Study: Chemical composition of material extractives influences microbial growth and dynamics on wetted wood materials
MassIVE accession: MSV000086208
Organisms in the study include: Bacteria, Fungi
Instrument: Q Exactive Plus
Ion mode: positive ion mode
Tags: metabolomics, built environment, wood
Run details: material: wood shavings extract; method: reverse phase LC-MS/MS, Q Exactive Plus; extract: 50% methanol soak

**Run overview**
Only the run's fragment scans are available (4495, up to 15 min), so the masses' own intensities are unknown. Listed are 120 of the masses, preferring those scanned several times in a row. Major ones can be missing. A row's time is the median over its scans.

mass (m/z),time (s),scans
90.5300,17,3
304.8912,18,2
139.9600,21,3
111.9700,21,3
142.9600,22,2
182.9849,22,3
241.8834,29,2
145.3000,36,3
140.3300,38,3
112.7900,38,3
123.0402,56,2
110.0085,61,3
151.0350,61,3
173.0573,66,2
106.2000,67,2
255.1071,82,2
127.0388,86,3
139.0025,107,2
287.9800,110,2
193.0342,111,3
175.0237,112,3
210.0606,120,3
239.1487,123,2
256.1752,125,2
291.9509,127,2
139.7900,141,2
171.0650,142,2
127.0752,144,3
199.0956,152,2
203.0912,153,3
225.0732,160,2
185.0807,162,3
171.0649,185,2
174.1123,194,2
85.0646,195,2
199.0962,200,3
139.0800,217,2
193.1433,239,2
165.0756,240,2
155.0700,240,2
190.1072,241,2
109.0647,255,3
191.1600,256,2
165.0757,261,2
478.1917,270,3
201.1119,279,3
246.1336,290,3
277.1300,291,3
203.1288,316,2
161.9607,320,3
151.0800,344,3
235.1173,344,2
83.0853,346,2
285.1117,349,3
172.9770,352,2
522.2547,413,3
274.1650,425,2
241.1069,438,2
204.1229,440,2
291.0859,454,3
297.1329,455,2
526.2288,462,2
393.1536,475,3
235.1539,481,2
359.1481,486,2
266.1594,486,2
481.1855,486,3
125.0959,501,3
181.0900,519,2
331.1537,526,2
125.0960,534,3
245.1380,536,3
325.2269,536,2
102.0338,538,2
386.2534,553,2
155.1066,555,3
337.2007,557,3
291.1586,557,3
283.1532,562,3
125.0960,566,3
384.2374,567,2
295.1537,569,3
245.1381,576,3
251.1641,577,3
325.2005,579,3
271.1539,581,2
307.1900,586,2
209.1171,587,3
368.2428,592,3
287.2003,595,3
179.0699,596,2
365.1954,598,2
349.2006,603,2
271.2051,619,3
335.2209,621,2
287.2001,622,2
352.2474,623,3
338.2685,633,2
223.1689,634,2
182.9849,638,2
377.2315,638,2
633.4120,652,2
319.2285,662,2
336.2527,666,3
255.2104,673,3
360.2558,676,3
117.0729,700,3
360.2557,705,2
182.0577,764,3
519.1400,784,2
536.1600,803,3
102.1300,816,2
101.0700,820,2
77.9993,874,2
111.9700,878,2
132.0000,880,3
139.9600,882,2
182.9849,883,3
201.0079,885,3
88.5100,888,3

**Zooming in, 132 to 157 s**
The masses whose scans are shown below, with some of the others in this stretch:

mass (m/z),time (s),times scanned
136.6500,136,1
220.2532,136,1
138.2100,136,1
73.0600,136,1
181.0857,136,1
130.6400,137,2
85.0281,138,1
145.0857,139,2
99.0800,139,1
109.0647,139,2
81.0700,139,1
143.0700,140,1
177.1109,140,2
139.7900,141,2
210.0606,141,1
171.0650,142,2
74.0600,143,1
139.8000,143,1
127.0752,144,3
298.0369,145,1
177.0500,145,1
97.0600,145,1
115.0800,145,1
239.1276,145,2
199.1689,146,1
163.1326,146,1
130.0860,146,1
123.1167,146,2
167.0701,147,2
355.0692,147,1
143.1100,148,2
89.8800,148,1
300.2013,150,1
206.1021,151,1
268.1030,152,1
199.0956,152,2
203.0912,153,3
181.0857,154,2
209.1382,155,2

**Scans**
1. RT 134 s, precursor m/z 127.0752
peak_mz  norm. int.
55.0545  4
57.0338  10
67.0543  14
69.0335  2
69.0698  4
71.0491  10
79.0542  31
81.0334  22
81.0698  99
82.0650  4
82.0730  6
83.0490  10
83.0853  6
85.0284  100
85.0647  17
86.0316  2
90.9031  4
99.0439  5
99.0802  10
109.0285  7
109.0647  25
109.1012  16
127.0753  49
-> Composition C7H11O2+; not identified further. Estimated probability 1.00.
Fragment ions:
- m/z 127.0753 precursor
- m/z 109.0647 C7H9O+ (H2O lost)
- m/z 99.0802 C6H11O+ (CO lost)
- m/z 99.0439 C5H7O2+ (C2H4 lost)
- m/z 85.0647 C5H9O+ (C2H2O lost)
- m/z 85.0284 C4H5O2+ (C3H6 lost)
- m/z 83.0853 C6H11+ (CO2 lost)
- m/z 83.0490 C5H7O+ (C2H4O lost)
- m/z 81.0698 C6H9+ (CH2O2 lost)
- m/z 81.0334 C5H5O+ (C2H6O lost)
- m/z 79.0542 C6H7+ (CH4O2 lost)
- m/z 71.0491 C4H7O+ (C3H4O lost)
- m/z 69.0698 C5H9+ (C2H2O2 lost)
- m/z 67.0543 C5H7+ (C2H4O2 lost)
- m/z 57.0338 C3H5O+ (C4H6O lost)

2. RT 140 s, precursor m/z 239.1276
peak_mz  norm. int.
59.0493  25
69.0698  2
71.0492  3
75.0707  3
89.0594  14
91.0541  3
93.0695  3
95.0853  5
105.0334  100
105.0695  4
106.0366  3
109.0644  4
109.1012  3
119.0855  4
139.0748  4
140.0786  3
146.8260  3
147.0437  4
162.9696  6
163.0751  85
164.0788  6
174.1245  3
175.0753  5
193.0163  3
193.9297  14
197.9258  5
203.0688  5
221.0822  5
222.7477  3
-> Likely formula C13H18O4 ([M+H]+, ion C13H19O4+). Estimated probability 0.95.
Candidates for C13H18O4 [M+H]+, with the chance of each:
- 2-[2-(2-methoxyethoxy)ethoxy]-1-phenylethanone, COCCOCCOCC(=O)c1ccccc1, p=0.14
- 1-(2-hydroxypropoxy)propan-2-yl benzoate, CC(O)COCC(C)OC(=O)c1ccccc1, p=0.09
- none of these, p=0.77
Fragment ions:
- m/z 175.0753 C11H11O2+
- m/z 163.0751 C10H11O2+ (C3H8O2 lost)
- m/z 139.0748 C8H11O2+ (C5H8O2 lost)
- m/z 109.0644 C7H9O+ (C6H10O3 lost)
- m/z 105.0334 C7H5O+ (C6H14O3 lost)
- m/z 95.0853 C7H11+ (C6H8O4 lost)
- m/z 89.0594 C4H9O2+ (C9H10O2 lost)
- m/z 59.0493 C3H7O+ (C10H12O3 lost)

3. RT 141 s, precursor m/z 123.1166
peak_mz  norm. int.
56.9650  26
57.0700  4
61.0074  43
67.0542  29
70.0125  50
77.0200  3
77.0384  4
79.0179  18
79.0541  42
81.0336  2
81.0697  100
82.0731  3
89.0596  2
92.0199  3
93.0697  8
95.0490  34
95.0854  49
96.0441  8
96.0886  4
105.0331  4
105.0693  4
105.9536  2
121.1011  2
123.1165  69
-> Tentative composition C9H15+. The call may need more than this one scan. Estimated probability 0.84.
Fragment ions:
- m/z 123.1165 precursor
- m/z 95.0854 C7H11+ (C2H4 lost)
- m/z 93.0697 C7H9+ (C2H6 lost)
- m/z 81.0697 C6H9+ (C3H6 lost)
- m/z 79.0541 C6H7+ (C3H8 lost)
- m/z 67.0542 C5H7+ (C4H8 lost)

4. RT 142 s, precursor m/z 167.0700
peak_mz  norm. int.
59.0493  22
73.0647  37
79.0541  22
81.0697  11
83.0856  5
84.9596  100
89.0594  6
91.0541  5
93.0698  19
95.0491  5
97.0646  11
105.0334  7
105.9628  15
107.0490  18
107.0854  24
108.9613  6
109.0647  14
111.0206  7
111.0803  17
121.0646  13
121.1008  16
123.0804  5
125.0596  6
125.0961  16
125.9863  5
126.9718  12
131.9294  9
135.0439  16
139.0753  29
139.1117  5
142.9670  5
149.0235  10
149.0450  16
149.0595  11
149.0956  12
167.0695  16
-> Likely formula C9H10O3 ([M+H]+, ion C9H11O3+).

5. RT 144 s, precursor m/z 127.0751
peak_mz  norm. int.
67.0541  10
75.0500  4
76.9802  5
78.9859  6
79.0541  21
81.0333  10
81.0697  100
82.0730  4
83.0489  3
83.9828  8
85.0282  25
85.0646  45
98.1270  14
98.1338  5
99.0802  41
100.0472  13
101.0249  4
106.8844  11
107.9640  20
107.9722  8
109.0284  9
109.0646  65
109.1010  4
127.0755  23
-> Likely formula C7H10O2 ([M+H]+, ion C7H11O2+). Estimated probability 0.87.
Candidates for C7H10O2 [M+H]+, with the chance of each:
- CC1CC(C)C(=O)C1=O, p=0.12
- 1-Cyclohexene-1-carboxylic acid, O=C(O)C1=CCCCC1, p=0.04
- 5,5-dimethyl-3-methylenedihydrofuran-2-one, C=C1CC(C)(C)OC1=O, p=0.03
- C=CC1(C)CCC(=O)O1, p=0.03
- none of these, p=0.78
Fragment ions:
- m/z 127.0755 precursor
- m/z 109.0646 C7H9O+ (H2O lost)
- m/z 99.0802 C6H11O+ (CO lost)
- m/z 85.0646 C5H9O+ (C2H2O lost)
- m/z 85.0282 C4H5O2+ (C3H6 lost)
- m/z 81.0697 C6H9+ (CH2O2 lost)
- m/z 81.0333 C5H5O+ (C2H6O lost)
- m/z 79.0541 C6H7+ (CH4O2 lost)
- m/z 67.0541 C5H7+ (C2H4O2 lost)

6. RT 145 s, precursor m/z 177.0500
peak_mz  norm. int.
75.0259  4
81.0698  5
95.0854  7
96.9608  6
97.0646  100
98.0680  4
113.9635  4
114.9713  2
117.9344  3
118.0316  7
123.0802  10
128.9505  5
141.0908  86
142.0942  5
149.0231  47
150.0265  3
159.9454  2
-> No confident match or formula.

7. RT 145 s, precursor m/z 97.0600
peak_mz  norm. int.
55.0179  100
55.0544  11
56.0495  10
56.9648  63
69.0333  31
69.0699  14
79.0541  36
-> No annotation.

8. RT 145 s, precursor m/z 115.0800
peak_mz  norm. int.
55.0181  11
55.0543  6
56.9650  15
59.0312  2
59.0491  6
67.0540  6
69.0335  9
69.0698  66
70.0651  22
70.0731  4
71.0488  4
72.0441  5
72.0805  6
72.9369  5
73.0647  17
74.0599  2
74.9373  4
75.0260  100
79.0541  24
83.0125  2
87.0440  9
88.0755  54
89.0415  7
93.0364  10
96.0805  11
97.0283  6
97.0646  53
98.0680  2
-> No confident match or formula.

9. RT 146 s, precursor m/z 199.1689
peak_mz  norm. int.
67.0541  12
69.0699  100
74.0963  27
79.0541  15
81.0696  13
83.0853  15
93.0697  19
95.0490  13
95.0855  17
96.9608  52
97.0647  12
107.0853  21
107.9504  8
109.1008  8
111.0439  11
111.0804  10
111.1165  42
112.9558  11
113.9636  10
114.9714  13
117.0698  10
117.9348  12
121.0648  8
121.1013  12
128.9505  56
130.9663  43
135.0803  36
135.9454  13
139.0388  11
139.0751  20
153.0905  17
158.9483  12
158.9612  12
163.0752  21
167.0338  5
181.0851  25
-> Likely formula C12H22O2 ([M+H]+, ion C12H23O2+). Some main peaks are unassigned, so the spectrum may be mixed.

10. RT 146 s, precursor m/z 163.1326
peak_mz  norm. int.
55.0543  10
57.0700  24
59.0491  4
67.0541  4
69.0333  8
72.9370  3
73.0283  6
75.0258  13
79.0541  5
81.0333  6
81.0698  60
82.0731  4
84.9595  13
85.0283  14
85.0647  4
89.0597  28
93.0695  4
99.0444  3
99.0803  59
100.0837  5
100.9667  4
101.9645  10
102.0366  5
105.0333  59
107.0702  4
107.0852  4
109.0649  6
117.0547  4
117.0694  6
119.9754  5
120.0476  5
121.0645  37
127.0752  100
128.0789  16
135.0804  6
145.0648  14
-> Likely formula C8H18O3 ([M+H]+, ion C8H19O3+).

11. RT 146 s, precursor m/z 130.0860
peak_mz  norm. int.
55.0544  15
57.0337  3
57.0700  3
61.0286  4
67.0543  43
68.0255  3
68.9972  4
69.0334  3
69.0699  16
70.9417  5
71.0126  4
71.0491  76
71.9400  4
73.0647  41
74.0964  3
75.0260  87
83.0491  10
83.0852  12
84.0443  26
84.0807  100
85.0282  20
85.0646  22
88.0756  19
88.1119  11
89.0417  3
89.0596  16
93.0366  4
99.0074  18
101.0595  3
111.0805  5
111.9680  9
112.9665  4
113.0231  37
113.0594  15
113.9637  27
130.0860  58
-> Likely formula C6H11NO2 ([M+H]+, ion C6H12NO2+). Estimated probability 0.77.
Fragment ions:
- m/z 130.0860 precursor
- m/z 113.0594 C6H9O2+ (NH3 lost)
- m/z 89.0596 C4H9O2+ (C2H3N lost)
- m/z 88.0756 C4H10NO+ (C2H2O lost)
- m/z 85.0646 C5H9O+ (CH3NO lost)
- m/z 85.0282 C4H5O2+ (C2H7N lost)
- m/z 84.0807 C5H10N+ (CH2O2 lost)
- m/z 84.0443 C4H6NO+ (C2H6O lost)
- m/z 83.0491 C5H7O+ (CH5NO lost)
- m/z 73.0647 C4H9O+ (C2H3NO lost)
- m/z 71.0491 C4H7O+ (C2H5NO lost)
- m/z 69.0699 C5H9+ (CH3NO2 lost)
- m/z 67.0543 C5H7+ (CH5NO2 lost)
- m/z 55.0544 C4H7+ (C2H5NO2 lost)

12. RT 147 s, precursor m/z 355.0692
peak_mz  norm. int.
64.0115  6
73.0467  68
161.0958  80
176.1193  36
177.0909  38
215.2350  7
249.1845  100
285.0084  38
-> Likely siloxane background ion. A better scan would help confirm this. Estimated probability 0.93.

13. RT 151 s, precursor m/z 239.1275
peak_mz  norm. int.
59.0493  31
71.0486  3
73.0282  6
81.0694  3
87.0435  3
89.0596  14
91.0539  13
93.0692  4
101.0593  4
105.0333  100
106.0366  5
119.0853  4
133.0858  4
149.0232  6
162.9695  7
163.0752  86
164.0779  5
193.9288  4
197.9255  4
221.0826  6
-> Likely formula C13H18O4 ([M+H]+, ion C13H19O4+). Estimated probability 0.97.
Candidates for C13H18O4 [M+H]+, with the chance of each:
- 2-[2-(2-methoxyethoxy)ethoxy]-1-phenylethanone, COCCOCCOCC(=O)c1ccccc1, p=0.14
- 1-(2-hydroxypropoxy)propan-2-yl benzoate, CC(O)COCC(C)OC(=O)c1ccccc1, p=0.09
- none of these, p=0.77
Fragment ions:
- m/z 163.0752 C10H11O2+ (C3H8O2 lost)
- m/z 133.0858 C6H13O3+ (C7H6O lost)
- m/z 105.0333 C7H5O+ (C6H14O3 lost)
- m/z 93.0692 C7H9+ (C6H10O4 lost)
- m/z 91.0539 C7H7+ (C6H12O4 lost)
- m/z 89.0596 C4H9O2+ (C9H10O2 lost)
- m/z 73.0282 C3H5O2+ (C10H14O2 lost)
- m/z 59.0493 C3H7O+ (C10H12O3 lost)

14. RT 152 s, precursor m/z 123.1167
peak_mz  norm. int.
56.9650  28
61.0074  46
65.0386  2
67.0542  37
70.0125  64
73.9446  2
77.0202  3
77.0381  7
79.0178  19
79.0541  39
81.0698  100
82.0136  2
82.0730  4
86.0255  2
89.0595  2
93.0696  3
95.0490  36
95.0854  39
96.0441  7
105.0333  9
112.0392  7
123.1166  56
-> Composition C9H15+; not identified further. Possibly formed in the source. Estimated probability 0.93.
Fragment ions:
- m/z 123.1166 precursor
- m/z 95.0854 C7H11+ (C2H4 lost)
- m/z 81.0698 C6H9+ (C3H6 lost)
- m/z 79.0541 C6H7+ (C3H8 lost)
- m/z 67.0542 C5H7+ (C4H8 lost)

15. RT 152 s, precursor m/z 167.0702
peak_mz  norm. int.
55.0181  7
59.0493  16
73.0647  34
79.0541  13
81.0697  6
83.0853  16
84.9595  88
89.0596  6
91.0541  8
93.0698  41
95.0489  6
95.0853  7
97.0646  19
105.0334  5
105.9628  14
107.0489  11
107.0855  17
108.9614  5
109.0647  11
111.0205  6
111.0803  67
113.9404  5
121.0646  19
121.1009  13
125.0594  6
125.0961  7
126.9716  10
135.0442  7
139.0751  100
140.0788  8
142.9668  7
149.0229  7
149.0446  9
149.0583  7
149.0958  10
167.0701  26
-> Likely formula C9H10O3 ([M+H]+, ion C9H11O3+). A better scan would help confirm this. Estimated probability 0.86.
Fragment ions:
- m/z 167.0701 precursor
- m/z 139.0751 C8H11O2+ (CO lost)
- m/z 135.0442 C8H7O2+ (CH4O lost)
- m/z 125.0594 C7H9O2+ (C2H2O lost)
- m/z 121.0646 C8H9O+ (CH2O2 lost)
- m/z 111.0803 C7H11O+ (C2O2 lost)
- m/z 109.0647 C7H9O+ (C2H2O2 lost)
- m/z 107.0489 C7H7O+ (C2H4O2 lost)
- m/z 105.0334 C7H5O+ (C2H6O2 lost)
- m/z 97.0646 C6H9O+ (C3H2O2 lost)
- m/z 95.0853 C7H11+ (C2O3 lost)
- m/z 95.0489 C6H7O+ (C3H4O2 lost)
- m/z 93.0698 C7H9+ (C2H2O3 lost)
- m/z 91.0541 C7H7+ (C2H4O3 lost)
- m/z 83.0853 C6H11+ (C3O3 lost)
- m/z 81.0697 C6H9+ (C3H2O3 lost)
- m/z 79.0541 C6H7+ (C3H4O3 lost)
- m/z 59.0493 C3H7O+ (C6H4O2 lost)
- m/z 55.0181 C3H3O+ (C6H8O2 lost)

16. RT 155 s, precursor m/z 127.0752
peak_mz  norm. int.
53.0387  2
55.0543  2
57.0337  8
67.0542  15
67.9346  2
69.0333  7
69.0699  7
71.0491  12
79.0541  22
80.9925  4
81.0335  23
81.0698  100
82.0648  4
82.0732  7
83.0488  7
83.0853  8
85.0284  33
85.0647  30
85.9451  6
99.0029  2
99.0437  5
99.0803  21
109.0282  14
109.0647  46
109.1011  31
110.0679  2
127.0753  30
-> Composition C7H11O2+; not identified further. Estimated probability 1.00.
Fragment ions:
- m/z 127.0753 precursor
- m/z 109.0647 C7H9O+ (H2O lost)
- m/z 99.0803 C6H11O+ (CO lost)
- m/z 99.0437 C5H7O2+ (C2H4 lost)
- m/z 85.0647 C5H9O+ (C2H2O lost)
- m/z 85.0284 C4H5O2+ (C3H6 lost)
- m/z 83.0853 C6H11+ (CO2 lost)
- m/z 83.0488 C5H7O+ (C2H4O lost)
- m/z 81.0698 C6H9+ (CH2O2 lost)
- m/z 81.0335 C5H5O+ (C2H6O lost)
- m/z 79.0541 C6H7+ (CH4O2 lost)
- m/z 71.0491 C4H7O+ (C3H4O lost)
- m/z 69.0699 C5H9+ (C2H2O2 lost)
- m/z 69.0333 C4H5O+ (C3H6O lost)
- m/z 67.0542 C5H7+ (C2H4O2 lost)
- m/z 57.0337 C3H5O+ (C4H6O lost)

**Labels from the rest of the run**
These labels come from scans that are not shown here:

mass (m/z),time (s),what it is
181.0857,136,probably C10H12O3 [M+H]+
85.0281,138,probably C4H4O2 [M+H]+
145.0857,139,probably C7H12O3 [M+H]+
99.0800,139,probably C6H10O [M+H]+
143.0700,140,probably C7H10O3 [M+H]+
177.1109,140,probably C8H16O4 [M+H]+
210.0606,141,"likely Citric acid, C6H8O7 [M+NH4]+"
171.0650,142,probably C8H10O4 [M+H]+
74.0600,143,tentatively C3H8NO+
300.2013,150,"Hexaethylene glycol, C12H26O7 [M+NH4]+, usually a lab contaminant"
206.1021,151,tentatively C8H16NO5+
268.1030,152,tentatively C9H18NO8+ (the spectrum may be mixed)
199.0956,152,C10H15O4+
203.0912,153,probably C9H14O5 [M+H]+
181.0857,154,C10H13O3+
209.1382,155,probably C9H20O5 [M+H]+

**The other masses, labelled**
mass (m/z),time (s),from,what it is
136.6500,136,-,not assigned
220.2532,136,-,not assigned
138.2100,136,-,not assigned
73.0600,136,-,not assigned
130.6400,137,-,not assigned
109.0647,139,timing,probably [M+H-2H2O]+ of the molecule that gives 145.0857 (C7H12O3)
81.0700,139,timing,probably [M+H-H2O]+ of the molecule that gives 99.0800 (C6H10O)
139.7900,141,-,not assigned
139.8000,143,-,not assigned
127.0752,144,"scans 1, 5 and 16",probably C7H10O2 [M+H]+
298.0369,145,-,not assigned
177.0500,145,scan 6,not assigned
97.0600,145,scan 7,not assigned
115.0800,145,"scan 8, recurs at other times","not assigned (perhaps background, or a peak's tail)"
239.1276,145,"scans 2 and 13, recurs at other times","probably C13H18O4 [M+H]+ (perhaps background, or a peak's tail)"
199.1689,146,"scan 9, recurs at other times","probably C12H22O2 [M+H]+ (the spectrum may be mixed) (perhaps background, or a peak's tail)"
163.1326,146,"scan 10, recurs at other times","probably C8H18O3 [M+H]+ (perhaps background, or a peak's tail)"
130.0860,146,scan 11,probably C6H11NO2 [M+H]+
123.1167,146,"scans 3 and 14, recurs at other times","tentatively C9H15+ (perhaps background, or a peak's tail)"
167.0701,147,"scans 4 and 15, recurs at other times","probably C9H10O3 [M+H]+ (perhaps background, or a peak's tail)"
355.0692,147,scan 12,probably a siloxane background ion
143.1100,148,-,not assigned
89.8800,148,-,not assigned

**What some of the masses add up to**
- At 139 s, 2 masses probably come from one molecule, C7H12O3: 145.0857 [M+H]+ and 109.0647 [M+H-2H2O]+.
- At 139 s, 2 masses probably come from one molecule, C6H10O: 99.0800 [M+H]+ and 81.0700 [M+H-H2O]+.